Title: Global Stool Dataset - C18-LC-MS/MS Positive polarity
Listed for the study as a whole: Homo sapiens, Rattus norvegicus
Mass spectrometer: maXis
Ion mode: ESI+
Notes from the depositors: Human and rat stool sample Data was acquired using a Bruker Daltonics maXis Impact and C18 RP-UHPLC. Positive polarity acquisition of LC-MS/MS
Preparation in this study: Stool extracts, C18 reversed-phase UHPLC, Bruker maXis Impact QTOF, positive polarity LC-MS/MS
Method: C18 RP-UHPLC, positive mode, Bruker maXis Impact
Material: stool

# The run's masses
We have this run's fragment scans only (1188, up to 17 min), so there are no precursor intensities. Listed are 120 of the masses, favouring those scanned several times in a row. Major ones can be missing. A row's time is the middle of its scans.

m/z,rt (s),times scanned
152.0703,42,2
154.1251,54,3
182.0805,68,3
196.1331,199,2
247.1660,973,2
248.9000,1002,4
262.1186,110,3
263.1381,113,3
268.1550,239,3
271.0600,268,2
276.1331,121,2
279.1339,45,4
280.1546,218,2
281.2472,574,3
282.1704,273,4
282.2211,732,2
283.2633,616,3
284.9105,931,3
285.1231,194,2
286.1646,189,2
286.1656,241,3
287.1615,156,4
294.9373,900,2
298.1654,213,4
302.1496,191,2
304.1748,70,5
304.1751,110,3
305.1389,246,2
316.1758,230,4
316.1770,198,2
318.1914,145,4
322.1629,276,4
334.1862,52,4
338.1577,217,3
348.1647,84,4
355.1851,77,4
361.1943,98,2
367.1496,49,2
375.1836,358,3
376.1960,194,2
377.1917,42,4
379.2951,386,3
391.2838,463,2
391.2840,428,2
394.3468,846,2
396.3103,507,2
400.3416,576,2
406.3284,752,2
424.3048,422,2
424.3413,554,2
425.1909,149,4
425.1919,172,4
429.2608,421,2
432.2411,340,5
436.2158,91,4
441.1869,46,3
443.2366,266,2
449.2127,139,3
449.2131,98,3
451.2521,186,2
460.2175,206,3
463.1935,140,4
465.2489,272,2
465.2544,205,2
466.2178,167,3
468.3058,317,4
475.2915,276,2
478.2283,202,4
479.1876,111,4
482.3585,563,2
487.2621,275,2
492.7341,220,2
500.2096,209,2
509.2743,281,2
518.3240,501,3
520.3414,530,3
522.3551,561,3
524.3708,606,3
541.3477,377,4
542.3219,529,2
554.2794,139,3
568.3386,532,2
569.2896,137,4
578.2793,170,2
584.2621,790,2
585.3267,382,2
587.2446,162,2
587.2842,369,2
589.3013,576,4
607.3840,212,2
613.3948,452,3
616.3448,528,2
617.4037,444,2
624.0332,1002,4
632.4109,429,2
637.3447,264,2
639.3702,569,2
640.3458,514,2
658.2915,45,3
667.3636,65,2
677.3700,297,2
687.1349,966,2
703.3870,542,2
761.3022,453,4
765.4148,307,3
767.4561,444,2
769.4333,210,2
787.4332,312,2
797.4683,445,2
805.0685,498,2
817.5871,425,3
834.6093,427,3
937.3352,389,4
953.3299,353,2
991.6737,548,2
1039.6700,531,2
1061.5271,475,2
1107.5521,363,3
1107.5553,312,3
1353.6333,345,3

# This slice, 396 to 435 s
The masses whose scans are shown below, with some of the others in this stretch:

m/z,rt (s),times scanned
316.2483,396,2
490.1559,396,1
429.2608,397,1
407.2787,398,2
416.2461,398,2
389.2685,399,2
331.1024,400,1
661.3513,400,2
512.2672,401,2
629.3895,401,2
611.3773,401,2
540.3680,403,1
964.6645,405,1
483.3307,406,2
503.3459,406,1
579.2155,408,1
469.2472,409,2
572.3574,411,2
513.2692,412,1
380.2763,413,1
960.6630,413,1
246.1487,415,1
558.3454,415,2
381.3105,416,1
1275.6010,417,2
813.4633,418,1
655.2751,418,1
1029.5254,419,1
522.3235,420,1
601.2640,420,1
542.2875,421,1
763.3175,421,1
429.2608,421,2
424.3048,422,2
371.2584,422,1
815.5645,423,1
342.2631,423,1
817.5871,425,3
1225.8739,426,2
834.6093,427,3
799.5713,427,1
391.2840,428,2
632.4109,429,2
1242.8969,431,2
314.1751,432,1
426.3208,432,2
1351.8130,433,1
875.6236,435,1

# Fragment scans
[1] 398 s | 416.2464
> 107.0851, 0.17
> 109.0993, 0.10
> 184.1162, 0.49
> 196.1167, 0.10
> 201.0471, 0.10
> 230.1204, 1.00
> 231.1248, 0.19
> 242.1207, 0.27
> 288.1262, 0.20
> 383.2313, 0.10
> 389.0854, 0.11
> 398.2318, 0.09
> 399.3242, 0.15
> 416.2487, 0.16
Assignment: Tentative composition C21H38NO5S+. A better scan would help confirm this. Confidence 0.73.
Peak assignments: m/z 107.0851 C8H11+ | m/z 196.1167 C7H18NO5+ | m/z 230.1204 C11H20NO2S+ | m/z 242.1207 C12H20NO2S+ | m/z 288.1262 C13H22NO4S+ | m/z 416.2487 C21H38NO5S+ precursor

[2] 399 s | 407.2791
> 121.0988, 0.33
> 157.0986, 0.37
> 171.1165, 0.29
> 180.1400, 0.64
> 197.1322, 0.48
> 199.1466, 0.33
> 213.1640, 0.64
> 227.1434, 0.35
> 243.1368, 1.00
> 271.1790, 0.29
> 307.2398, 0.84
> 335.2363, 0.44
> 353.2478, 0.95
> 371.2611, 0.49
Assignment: [M+H]+ of C24H38O5; best candidate, uncertain: 3-alpha-7-beta-12-keto, CC(CCC(=O)O)C1CCC2C3C(O)CC4CC(O)CCC4(C)C3CC(=O)C12C.

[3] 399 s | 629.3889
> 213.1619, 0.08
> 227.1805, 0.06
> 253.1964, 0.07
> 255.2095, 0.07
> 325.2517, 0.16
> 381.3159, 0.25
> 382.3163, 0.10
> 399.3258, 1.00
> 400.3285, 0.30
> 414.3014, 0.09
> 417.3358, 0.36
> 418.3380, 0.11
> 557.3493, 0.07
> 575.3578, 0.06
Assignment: C33H57O11+; most likely C33H56O11 as [M+H]+. No structure assigned. Confidence 0.91. Likely class: Steroids and steroid derivatives.
Peak assignments: m/z 255.2095 C19H27+ | m/z 325.2517 C23H33O+ | m/z 399.3258 C27H43O2+ | m/z 417.3358 C27H45O3+ | m/z 575.3578 C33H51O8+

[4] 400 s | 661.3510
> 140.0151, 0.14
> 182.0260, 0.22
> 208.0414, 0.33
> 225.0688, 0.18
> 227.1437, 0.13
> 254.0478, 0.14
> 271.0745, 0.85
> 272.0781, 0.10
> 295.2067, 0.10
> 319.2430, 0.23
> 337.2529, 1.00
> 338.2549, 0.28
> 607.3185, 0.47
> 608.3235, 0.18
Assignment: C35H53N2O8S+; most likely C35H52N2O8S as [M+H]+. No structure assigned. Confidence 0.93. Likely class: Steroids and steroid derivatives.
Candidates for C35H52N2O8S [M+H]+, with the chance of each: CC(=O)Nc1ccc(O)c(SCC(NC(=O)CCC(C)C2CCC3C4C(O)CC5CC(O)CCC5(C)C4CC(O)C23C)C(=O)O)c1 (in silico) (22%) | other (78%)
Peak assignments: m/z 182.0260 C8H8NO2S+ | m/z 208.0414 C10H10NO2S+ | m/z 227.1437 C16H19O+ | m/z 254.0478 C11H12NO4S+ | m/z 295.2067 C18H31OS+ | m/z 607.3185 C35H47N2O5S+

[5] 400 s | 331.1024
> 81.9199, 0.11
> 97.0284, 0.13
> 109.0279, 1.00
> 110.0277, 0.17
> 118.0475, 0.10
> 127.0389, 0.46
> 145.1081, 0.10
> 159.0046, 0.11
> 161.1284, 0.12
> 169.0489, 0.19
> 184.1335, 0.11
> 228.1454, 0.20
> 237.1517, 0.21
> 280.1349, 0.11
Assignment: Tentative composition C14H19O9+. Confidence 0.89.
Peak assignments: m/z 97.0284 C5H5O2+ | m/z 109.0279 C6H5O2+ | m/z 127.0389 C6H7O3+ | m/z 169.0489 C8H9O4+

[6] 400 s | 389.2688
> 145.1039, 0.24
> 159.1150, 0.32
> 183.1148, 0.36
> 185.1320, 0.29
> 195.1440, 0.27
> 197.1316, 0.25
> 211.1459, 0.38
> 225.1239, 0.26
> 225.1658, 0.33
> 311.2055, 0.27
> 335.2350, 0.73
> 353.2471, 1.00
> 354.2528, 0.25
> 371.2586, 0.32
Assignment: C24H37O4+; most likely C24H36O4 as [M+H]+. No structure assigned.

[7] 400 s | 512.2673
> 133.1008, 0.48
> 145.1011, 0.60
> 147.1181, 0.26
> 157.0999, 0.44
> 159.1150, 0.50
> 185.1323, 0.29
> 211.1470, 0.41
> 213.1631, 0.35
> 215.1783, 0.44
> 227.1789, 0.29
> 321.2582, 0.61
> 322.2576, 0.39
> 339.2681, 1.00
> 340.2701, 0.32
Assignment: Tentative composition C26H42NO7S+. Confidence 0.67. Likely class: Steroids and steroid derivatives.
Candidates for C26H41NO7S [M+H]+, with the chance of each: CC(CCC(=O)NCC(=O)O)C1CCC2C3CC=C4CC(OS(=O)(=O)O)CCC4(C)C3CCC12C (13%) | other (87%)
Peak assignments: m/z 133.1008 C10H13+ | m/z 145.1011 C11H13+ | m/z 157.0999 C12H13+ | m/z 185.1323 C14H17+ | m/z 211.1470 C16H19+ | m/z 213.1631 C16H21+ | m/z 215.1783 C16H23+ | m/z 227.1789 C17H23+ | m/z 321.2582 C24H33+ | m/z 322.2576 C16H36NO5+ | m/z 339.2681 C24H35O+

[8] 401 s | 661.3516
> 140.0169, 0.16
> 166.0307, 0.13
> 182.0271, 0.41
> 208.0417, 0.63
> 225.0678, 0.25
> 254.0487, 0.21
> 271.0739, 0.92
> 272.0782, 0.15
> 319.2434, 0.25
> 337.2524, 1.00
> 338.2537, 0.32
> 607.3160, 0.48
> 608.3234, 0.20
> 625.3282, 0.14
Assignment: C35H53N2O8S+; most likely C35H52N2O8S as [M+H]+. No structure assigned. Confidence 0.93. Likely class: Steroids and steroid derivatives.
Candidates for C35H52N2O8S [M+H]+, with the chance of each: CC(=O)Nc1ccc(O)c(SCC(NC(=O)CCC(C)C2CCC3C4C(O)CC5CC(O)CCC5(C)C4CC(O)C23C)C(=O)O)c1 (in silico) (22%) | other (78%)
Peak assignments: m/z 140.0169 C6H6NOS+ | m/z 166.0307 C8H8NOS+ | m/z 182.0271 C8H8NO2S+ | m/z 208.0417 C10H10NO2S+ | m/z 225.0678 C10H13N2O2S+ | m/z 254.0487 C11H12NO4S+ | m/z 319.2434 C21H35S+ | m/z 608.3234 C32H50NO8S+ | m/z 625.3282 C35H49N2O6S+

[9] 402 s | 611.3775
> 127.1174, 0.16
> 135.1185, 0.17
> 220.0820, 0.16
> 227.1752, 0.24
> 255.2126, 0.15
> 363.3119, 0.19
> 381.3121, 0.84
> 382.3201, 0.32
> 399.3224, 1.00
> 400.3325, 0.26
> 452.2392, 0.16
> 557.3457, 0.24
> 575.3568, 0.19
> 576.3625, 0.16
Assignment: Elutes with scan 3, and together they fit one molecule, C33H56O11, as [M+H]+ there and [M+H-H2O]+ here. The ion is then C33H55O10+.

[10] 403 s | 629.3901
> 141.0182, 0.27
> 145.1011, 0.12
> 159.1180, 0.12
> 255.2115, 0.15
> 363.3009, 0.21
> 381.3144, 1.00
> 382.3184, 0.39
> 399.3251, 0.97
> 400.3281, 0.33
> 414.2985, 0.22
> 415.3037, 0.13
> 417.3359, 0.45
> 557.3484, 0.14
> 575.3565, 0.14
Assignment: C33H57O11+; most likely C33H56O11 as [M+H]+. No structure assigned. Confidence 0.91. Likely class: Steroids and steroid derivatives.
Peak assignments: m/z 141.0182 C6H5O4+ | m/z 145.1011 C11H13+ | m/z 255.2115 C19H27+ | m/z 399.3251 C27H43O2+ | m/z 415.3037 C23H43O6+ | m/z 417.3359 C27H45O3+ | m/z 557.3484 C33H49O7+ | m/z 575.3565 C33H51O8+

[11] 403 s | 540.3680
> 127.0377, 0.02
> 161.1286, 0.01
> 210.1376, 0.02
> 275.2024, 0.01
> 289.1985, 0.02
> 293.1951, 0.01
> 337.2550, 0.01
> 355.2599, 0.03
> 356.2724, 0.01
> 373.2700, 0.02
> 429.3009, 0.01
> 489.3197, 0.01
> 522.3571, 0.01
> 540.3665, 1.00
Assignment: Ion formula C33H50NO5+; adduct and structure open. A better scan would help confirm this.

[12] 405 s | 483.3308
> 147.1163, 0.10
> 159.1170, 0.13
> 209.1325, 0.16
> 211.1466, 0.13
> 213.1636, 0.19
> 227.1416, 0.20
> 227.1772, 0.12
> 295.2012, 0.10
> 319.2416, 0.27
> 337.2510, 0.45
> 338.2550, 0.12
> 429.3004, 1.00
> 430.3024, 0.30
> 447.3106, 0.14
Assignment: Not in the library, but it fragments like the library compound (CCC(O)COC(=O)CCC(C)C1CCC2C3C(O)CC4CC(O)CCC4(C)C3CC(O)C12C) offset by +1.9793 = +O -CH2. Likely C27H46O7, observed as [M+H]+. The scaffold is a hypothesis.
Peak assignments: m/z 147.1163 C11H15+ | m/z 159.1170 C12H15+ | m/z 209.1325 C16H17+ | m/z 211.1466 C16H19+ | m/z 213.1636 C16H21+ | m/z 227.1416 C16H19O+ | m/z 319.2416 C24H31+ | m/z 429.3004 C27H41O4+ | m/z 447.3106 C27H43O5+

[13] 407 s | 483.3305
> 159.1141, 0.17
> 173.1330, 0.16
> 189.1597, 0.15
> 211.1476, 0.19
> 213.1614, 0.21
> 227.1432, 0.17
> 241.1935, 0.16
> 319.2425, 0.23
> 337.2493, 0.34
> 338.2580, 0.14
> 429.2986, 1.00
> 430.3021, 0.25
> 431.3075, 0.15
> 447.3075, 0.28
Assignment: C27H47O7+; most likely C27H46O7 as [M+H]+. No structure assigned. Confidence 0.95. Likely class: Steroids and steroid derivatives.
Candidates for C27H46O7 [M+H]+, with the chance of each: CC(CCC(=O)OCC(O)CO)C1CCC2C3C(O)CC4CC(O)CCC4(C)C3CC(O)C12C (in silico) (15%) | CC(CCC(=O)OC(CO)CO)C1CCC2C3C(O)CC4CC(O)CCC4(C)C3CC(O)C12C (in silico) (5%) | other (80%)
Peak assignments: m/z 173.1330 C13H17+ | m/z 211.1476 C16H19+ | m/z 227.1432 C16H19O+ | m/z 241.1935 C18H25+ | m/z 319.2425 C24H31+ | m/z 338.2580 C24H34O+• | m/z 429.2986 C27H41O4+ | m/z 447.3075 C27H43O5+

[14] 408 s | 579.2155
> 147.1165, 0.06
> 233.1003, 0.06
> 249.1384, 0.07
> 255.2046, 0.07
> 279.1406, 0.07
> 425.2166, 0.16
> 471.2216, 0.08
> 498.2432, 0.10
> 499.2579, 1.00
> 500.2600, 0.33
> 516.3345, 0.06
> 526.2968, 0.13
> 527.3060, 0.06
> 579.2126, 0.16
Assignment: Losses from the precursor: SO3 to 499.2579. Low-mass fragments fit 147.1165 C11H15+.

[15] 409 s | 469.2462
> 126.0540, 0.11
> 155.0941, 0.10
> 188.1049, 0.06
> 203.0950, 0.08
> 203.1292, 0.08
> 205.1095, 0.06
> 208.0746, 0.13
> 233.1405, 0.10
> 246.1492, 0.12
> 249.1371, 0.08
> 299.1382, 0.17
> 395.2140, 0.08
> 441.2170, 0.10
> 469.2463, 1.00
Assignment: Not annotated.

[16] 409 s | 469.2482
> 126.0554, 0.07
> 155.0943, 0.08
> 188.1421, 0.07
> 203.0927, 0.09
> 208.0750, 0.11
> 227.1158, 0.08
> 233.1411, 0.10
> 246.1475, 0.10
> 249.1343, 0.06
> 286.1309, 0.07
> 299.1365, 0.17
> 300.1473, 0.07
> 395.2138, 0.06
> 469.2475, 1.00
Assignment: Low-mass fragments fit 126.0554 C6H8NO2+.

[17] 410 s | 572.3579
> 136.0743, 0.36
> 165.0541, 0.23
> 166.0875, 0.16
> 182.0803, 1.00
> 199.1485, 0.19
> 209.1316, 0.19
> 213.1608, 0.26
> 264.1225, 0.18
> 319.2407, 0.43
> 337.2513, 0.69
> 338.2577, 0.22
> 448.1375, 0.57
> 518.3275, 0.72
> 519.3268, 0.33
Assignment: [M+H]+ of C33H49NO7. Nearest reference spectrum Tyr-CA, O=C(CCC(C)C1CCC2C3C(O)CC4CC(O)CCC4(C)C3CC(O)C12C)NC(Cc1ccc(O)cc1)C(=O)O; the fit is partial, so an isomer is as likely.
Peak assignments: m/z 165.0541 C9H9O3+ | m/z 182.0803 C9H12NO3+ | m/z 199.1485 C15H19+ | m/z 209.1316 C16H17+ | m/z 264.1225 C14H18NO4+ | m/z 319.2407 C24H31+ | m/z 337.2513 C24H33O+ | m/z 338.2577 C24H34O+• | m/z 518.3275 C33H44NO4+

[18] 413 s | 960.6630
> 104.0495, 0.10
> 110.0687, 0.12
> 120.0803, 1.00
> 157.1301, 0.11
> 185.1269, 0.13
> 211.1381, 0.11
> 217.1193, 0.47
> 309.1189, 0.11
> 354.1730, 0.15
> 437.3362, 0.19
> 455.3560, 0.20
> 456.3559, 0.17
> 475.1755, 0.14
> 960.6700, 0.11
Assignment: Low-mass fragments fit 120.0803 C8H10N+, 104.0495 C7H6N+.

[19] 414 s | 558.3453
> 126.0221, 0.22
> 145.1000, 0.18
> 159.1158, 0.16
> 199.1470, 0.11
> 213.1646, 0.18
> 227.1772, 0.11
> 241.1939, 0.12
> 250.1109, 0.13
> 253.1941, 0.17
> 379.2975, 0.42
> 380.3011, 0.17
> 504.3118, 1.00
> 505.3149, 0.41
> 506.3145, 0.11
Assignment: Level 3: related to the [M+H]+ ion of a known compound, CC(CC(=O)NCCS(=O)(=O)O)C1CCC2C3C(O)CC4CC(O)CCC4(C)C3CC(O)C12C, with +C4H8 (+56.0626 Da). That gives C29H51NO7S ([M+H]+). The formula is firmer than the structure.
Peak assignments: m/z 126.0221 C2H8NO3S+ | m/z 145.1000 C11H13+ | m/z 159.1158 C12H15+ | m/z 199.1470 C15H19+ | m/z 241.1939 C18H25+ | m/z 253.1941 C19H25+ | m/z 379.2975 C27H39O+ | m/z 504.3118 C29H46NO4S+

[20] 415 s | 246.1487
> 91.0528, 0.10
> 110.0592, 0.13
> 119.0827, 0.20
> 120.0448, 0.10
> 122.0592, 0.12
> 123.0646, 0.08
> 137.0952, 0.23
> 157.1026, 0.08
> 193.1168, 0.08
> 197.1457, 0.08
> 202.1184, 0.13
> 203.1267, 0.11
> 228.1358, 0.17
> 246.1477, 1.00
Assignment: Ion formula C15H20NO2+; adduct and structure open.

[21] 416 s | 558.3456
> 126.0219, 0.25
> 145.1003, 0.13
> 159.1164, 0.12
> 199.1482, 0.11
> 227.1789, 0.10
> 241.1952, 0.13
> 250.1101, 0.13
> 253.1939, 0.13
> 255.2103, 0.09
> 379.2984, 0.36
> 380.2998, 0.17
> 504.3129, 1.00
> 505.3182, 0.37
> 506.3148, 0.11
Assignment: C29H52NO7S+; most likely C29H51NO7S as [M+H]+. No structure assigned. Confidence 0.89. Likely class: Steroids and steroid derivatives.
Candidates for C29H51NO7S [M+H]+, with the chance of each: CC(CCCC(C)C1CCC2C3C(O)CC4CC(O)CCC4(C)C3CC(O)C12C)C(=O)NCCS(=O)(=O)O (44%) | other (56%)
Peak assignments: m/z 126.0219 C2H8NO3S+ | m/z 145.1003 C11H13+ | m/z 159.1164 C12H15+ | m/z 199.1482 C15H19+ | m/z 227.1789 C17H23+ | m/z 241.1952 C18H25+ | m/z 250.1101 C10H20NO4S+ | m/z 253.1939 C19H25+ | m/z 255.2103 C19H27+ | m/z 379.2984 C27H39O+ | m/z 504.3129 C29H46NO4S+

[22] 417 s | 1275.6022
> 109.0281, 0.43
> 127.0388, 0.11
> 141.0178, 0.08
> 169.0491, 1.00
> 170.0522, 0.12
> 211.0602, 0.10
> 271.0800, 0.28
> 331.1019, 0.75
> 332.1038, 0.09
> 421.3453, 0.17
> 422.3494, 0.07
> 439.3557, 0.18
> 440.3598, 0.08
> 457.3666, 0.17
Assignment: Likely Soyasaponin Af, CC(=O)OCC1OC(OC2C(O)COC(OC3C(O)C(C)(C)CC4C5=CCC6C7(C)CCC(OC8OC(C(=O)O)C(O)C(O)C8OC8OC(CO)C(O)C(O)C8O)C(C)(CO)C7CCC6(C)C5(C)CCC43C)C2O)C(OC(C)=O)C(OC(C)=O)C1OC(C)=O or a close isomer (C61H94O28, [M+H]+). Confidence 0.78. Likely class: Organooxygen compounds.
Peak assignments: m/z 109.0281 C6H5O2+ | m/z 127.0388 C6H7O3+ | m/z 141.0178 C6H5O4+ | m/z 169.0491 C8H9O4+ | m/z 211.0602 C10H11O5+ | m/z 271.0800 C12H15O7+ | m/z 331.1019 C14H19O9+ | m/z 421.3453 C30H45O+ | m/z 439.3557 C30H47O2+ | m/z 457.3666 C30H49O3+

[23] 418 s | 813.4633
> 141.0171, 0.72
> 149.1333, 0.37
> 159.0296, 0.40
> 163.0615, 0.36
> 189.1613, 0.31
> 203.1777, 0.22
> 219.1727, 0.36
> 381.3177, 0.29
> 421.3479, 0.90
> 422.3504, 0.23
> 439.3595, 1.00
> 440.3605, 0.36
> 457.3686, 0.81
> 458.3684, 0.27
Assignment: Not annotated.

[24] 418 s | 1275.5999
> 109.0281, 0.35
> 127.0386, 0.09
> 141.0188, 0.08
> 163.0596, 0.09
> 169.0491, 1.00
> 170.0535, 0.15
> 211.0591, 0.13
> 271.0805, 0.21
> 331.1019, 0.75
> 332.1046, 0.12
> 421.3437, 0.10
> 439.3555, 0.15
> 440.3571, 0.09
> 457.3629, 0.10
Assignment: Likely Soyasaponin Af, CC(=O)OCC1OC(OC2C(O)COC(OC3C(O)C(C)(C)CC4C5=CCC6C7(C)CCC(OC8OC(C(=O)O)C(O)C(O)C8OC8OC(CO)C(O)C(O)C8O)C(C)(CO)C7CCC6(C)C5(C)CCC43C)C2O)C(OC(C)=O)C(OC(C)=O)C1OC(C)=O or a close isomer (C61H94O28, [M+H]+). Confidence 0.78. Likely class: Organooxygen compounds.
Peak assignments: m/z 109.0281 C6H5O2+ | m/z 127.0386 C6H7O3+ | m/z 141.0188 C6H5O4+ | m/z 163.0596 C6H11O5+ | m/z 169.0491 C8H9O4+ | m/z 211.0591 C10H11O5+ | m/z 271.0805 C12H15O7+ | m/z 331.1019 C14H19O9+ | m/z 421.3437 C30H45O+ | m/z 439.3555 C30H47O2+

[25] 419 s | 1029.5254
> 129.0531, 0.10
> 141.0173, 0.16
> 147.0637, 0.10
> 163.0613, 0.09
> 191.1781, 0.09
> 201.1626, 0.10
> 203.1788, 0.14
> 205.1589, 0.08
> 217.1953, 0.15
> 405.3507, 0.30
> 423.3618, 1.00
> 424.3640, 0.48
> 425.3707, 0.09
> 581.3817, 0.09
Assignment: Likely Pisumsaponin I, CC1OC(OC2C(OC3C(OC4CCC5(C)C(CCC6(C)C5CC=C5C7CC(C)(C)CC(OC(=O)CC(=O)O)C7(C)CCC56C)C4(C)CO)OC(C(=O)O)C(O)C3O)OC(CO)C(O)C2O)C(O)C(O)C1O or a close isomer (C51H80O21, [M+H]+). Confidence 0.89. Likely class: Prenol lipids.
Peak assignments: m/z 141.0173 C6H5O4+ | m/z 191.1781 C14H23+ | m/z 201.1626 C15H21+ | m/z 203.1788 C15H23+ | m/z 205.1589 C14H21O+ | m/z 217.1953 C16H25+ | m/z 405.3507 C30H45+ | m/z 423.3618 C30H47O+ | m/z 581.3817 C36H53O6+

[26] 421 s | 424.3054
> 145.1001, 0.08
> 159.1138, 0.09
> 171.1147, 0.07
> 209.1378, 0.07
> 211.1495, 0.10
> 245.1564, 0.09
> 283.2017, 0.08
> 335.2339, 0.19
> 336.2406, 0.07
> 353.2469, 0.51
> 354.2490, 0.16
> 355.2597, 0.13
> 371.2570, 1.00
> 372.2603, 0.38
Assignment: Tentative composition C24H42NO5+. A better scan would help confirm this. Confidence 0.74.
Peak assignments: m/z 145.1001 C11H13+ | m/z 209.1378 C9H21O5+ | m/z 353.2469 C24H33O2+ | m/z 371.2570 C24H35O3+

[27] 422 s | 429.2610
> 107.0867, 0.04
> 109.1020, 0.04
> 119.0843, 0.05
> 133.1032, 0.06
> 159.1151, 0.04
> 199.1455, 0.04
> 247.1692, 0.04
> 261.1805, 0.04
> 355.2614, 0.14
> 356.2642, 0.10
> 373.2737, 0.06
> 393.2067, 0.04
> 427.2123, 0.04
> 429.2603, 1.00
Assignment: Tentative composition C24H38NaO5+.

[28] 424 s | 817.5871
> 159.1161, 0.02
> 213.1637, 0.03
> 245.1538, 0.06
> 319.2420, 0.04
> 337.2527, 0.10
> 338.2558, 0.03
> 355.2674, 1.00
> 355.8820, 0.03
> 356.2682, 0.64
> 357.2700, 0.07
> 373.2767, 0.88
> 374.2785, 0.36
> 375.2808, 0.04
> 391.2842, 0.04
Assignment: Ion formula C48H81O10+; adduct and structure open.

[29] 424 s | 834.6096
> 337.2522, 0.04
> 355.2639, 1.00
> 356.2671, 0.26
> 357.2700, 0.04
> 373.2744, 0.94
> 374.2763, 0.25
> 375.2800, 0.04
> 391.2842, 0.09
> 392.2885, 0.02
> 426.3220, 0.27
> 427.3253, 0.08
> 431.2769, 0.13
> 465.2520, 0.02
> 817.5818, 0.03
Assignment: Ion formula C48H84NO10+; adduct and structure open. Confidence 0.97. Likely class: Steroids and steroid derivatives.
Peak assignments: m/z 337.2522 C24H33O+ | m/z 355.2639 C24H35O2+ | m/z 373.2744 C24H37O3+ | m/z 391.2842 C24H39O4+ | m/z 426.3220 C24H44NO5+ | m/z 431.2769 C26H39O5+

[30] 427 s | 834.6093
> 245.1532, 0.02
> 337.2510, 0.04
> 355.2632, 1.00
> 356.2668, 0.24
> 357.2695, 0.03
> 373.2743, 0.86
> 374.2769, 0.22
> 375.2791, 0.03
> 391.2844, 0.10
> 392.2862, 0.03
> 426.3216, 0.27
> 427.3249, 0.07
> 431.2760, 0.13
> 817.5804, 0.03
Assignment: Ion formula C48H84NO10+; adduct and structure open. Confidence 0.97. Likely class: Steroids and steroid derivatives.
Peak assignments: m/z 337.2510 C24H33O+ | m/z 355.2632 C24H35O2+ | m/z 373.2743 C24H37O3+ | m/z 391.2844 C24H39O4+ | m/z 426.3216 C24H44NO5+ | m/z 431.2760 C26H39O5+

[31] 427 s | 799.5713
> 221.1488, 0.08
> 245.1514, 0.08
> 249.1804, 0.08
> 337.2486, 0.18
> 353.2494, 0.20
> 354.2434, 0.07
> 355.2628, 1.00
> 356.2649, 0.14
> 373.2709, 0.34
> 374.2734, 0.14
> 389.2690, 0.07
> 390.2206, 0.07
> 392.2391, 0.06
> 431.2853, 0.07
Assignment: Ion formula C48H79O9+; adduct and structure open. Another ion of the same compound would help confirm this. Confidence 0.94.
Peak assignments: m/z 355.2628 C24H35O2+ | m/z 373.2709 C24H37O3+ | m/z 389.2690 C24H37O4+

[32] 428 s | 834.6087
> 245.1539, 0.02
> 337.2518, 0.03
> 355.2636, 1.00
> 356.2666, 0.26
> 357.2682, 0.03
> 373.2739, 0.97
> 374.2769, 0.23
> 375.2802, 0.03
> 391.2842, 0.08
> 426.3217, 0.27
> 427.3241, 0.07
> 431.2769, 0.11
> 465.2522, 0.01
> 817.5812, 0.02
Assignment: Ion formula C48H84NO10+; adduct and structure open. Confidence 0.97. Likely class: Steroids and steroid derivatives.
Peak assignments: m/z 355.2636 C24H35O2+ | m/z 373.2739 C24H37O3+ | m/z 391.2842 C24H39O4+ | m/z 426.3217 C24H44NO5+ | m/z 431.2769 C26H39O5+

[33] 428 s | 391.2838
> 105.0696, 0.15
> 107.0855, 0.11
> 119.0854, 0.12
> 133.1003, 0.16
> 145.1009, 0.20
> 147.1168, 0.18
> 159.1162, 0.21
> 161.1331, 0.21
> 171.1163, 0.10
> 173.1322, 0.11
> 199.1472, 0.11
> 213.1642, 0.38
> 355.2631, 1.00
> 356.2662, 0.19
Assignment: Ion formula C24H39O4+; adduct and structure open. Confidence 1.00. Likely class: Steroids and steroid derivatives.
Peak assignments: m/z 105.0696 C8H9+ | m/z 107.0855 C8H11+ | m/z 119.0854 C9H11+ | m/z 133.1003 C10H13+ | m/z 145.1009 C11H13+ | m/z 147.1168 C11H15+ | m/z 159.1162 C12H15+ | m/z 171.1163 C13H15+ | m/z 173.1322 C13H17+ | m/z 199.1472 C15H19+ | m/z 213.1642 C16H21+ | m/z 355.2631 C24H35O2+

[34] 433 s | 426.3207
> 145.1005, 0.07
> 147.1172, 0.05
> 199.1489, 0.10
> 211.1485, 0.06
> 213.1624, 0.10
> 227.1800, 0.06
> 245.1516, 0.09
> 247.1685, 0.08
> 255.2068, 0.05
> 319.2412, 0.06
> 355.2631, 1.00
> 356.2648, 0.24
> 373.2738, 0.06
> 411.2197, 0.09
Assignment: Tentative: cholic acid (C24H40O5, [M+NH4]+), CC(CCC(=O)O)C1CCC2C3C(O)CC4CC(O)CCC4(C)C3CC(O)C12C, or a close isomer.
Peak assignments: m/z 145.1005 C11H13+ | m/z 147.1172 C11H15+ | m/z 211.1485 C16H19+ | m/z 213.1624 C16H21+ | m/z 227.1800 C17H23+ | m/z 355.2631 C24H35O2+

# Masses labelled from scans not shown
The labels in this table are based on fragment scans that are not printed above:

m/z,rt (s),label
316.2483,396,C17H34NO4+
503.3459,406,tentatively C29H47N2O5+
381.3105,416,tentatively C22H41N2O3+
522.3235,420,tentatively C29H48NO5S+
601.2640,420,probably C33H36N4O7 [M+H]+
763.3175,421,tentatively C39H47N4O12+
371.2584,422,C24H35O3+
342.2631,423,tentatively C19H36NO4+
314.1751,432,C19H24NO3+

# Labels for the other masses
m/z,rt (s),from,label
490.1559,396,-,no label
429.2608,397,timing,probably [M+Na]+ of the molecule that gives 407.2787 (tentatively 3-alpha-7-beta-12-keto)
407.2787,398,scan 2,"tentatively 3-alpha-7-beta-12-keto, C24H38O5 [M+H]+"
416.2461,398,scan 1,tentatively C21H38NO5S+
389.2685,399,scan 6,probably C24H36O4 [M+H]+
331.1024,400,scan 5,tentatively C14H19O9+
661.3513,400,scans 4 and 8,probably C35H52N2O8S [M+H]+
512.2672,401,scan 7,tentatively C26H42NO7S+
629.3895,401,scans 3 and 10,probably C33H56O11 [M+H]+
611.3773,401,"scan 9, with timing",probably [M+H-H2O]+ of the molecule that gives 629.3895 (C33H56O11)
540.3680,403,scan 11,probably C33H50NO5+
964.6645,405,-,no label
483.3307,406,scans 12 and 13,probably C27H46O7 [M+H]+
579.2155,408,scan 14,no label
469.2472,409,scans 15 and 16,no label
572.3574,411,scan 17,"tentatively Tyr-CA or an isomer, C33H49NO7 [M+H]+"
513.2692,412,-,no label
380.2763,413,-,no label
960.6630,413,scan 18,no label
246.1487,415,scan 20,probably C15H20NO2+
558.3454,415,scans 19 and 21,probably C29H51NO7S [M+H]+
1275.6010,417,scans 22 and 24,"likely Soyasaponin Af or an isomer, C61H94O28 [M+H]+"
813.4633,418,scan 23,no label
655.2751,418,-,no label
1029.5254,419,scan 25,"likely Pisumsaponin I or an isomer, C51H80O21 [M+H]+"
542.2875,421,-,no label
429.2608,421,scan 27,tentatively C24H38NaO5+
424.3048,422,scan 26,tentatively C24H42NO5+
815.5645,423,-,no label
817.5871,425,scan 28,probably C48H81O10+
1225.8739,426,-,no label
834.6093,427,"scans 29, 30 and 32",C48H84NO10+
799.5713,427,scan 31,probably C48H79O9+
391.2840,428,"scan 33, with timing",probably [M+H-H2O]+ of the molecule that gives 426.3208 (tentatively cholic acid or an isomer)
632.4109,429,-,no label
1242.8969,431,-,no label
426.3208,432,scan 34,"tentatively cholic acid or an isomer, C24H40O5 [M+NH4]+"
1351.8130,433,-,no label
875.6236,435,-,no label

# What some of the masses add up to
- At 398 s, 2 masses probably come from one molecule, tentatively 3-alpha-7-beta-12-keto (C24H38O5): 407.2787 [M+H]+ and 429.2608 [M+Na]+.
- At 401 s, 2 masses probably come from one molecule, C33H56O11: 629.3895 [M+H]+ and 611.3773 [M+H-H2O]+.
- At 432 s, 2 masses probably come from one molecule, tentatively cholic acid or an isomer (C24H40O5): 426.3208 [M+NH4]+ and 391.2840 [M+H-H2O]+.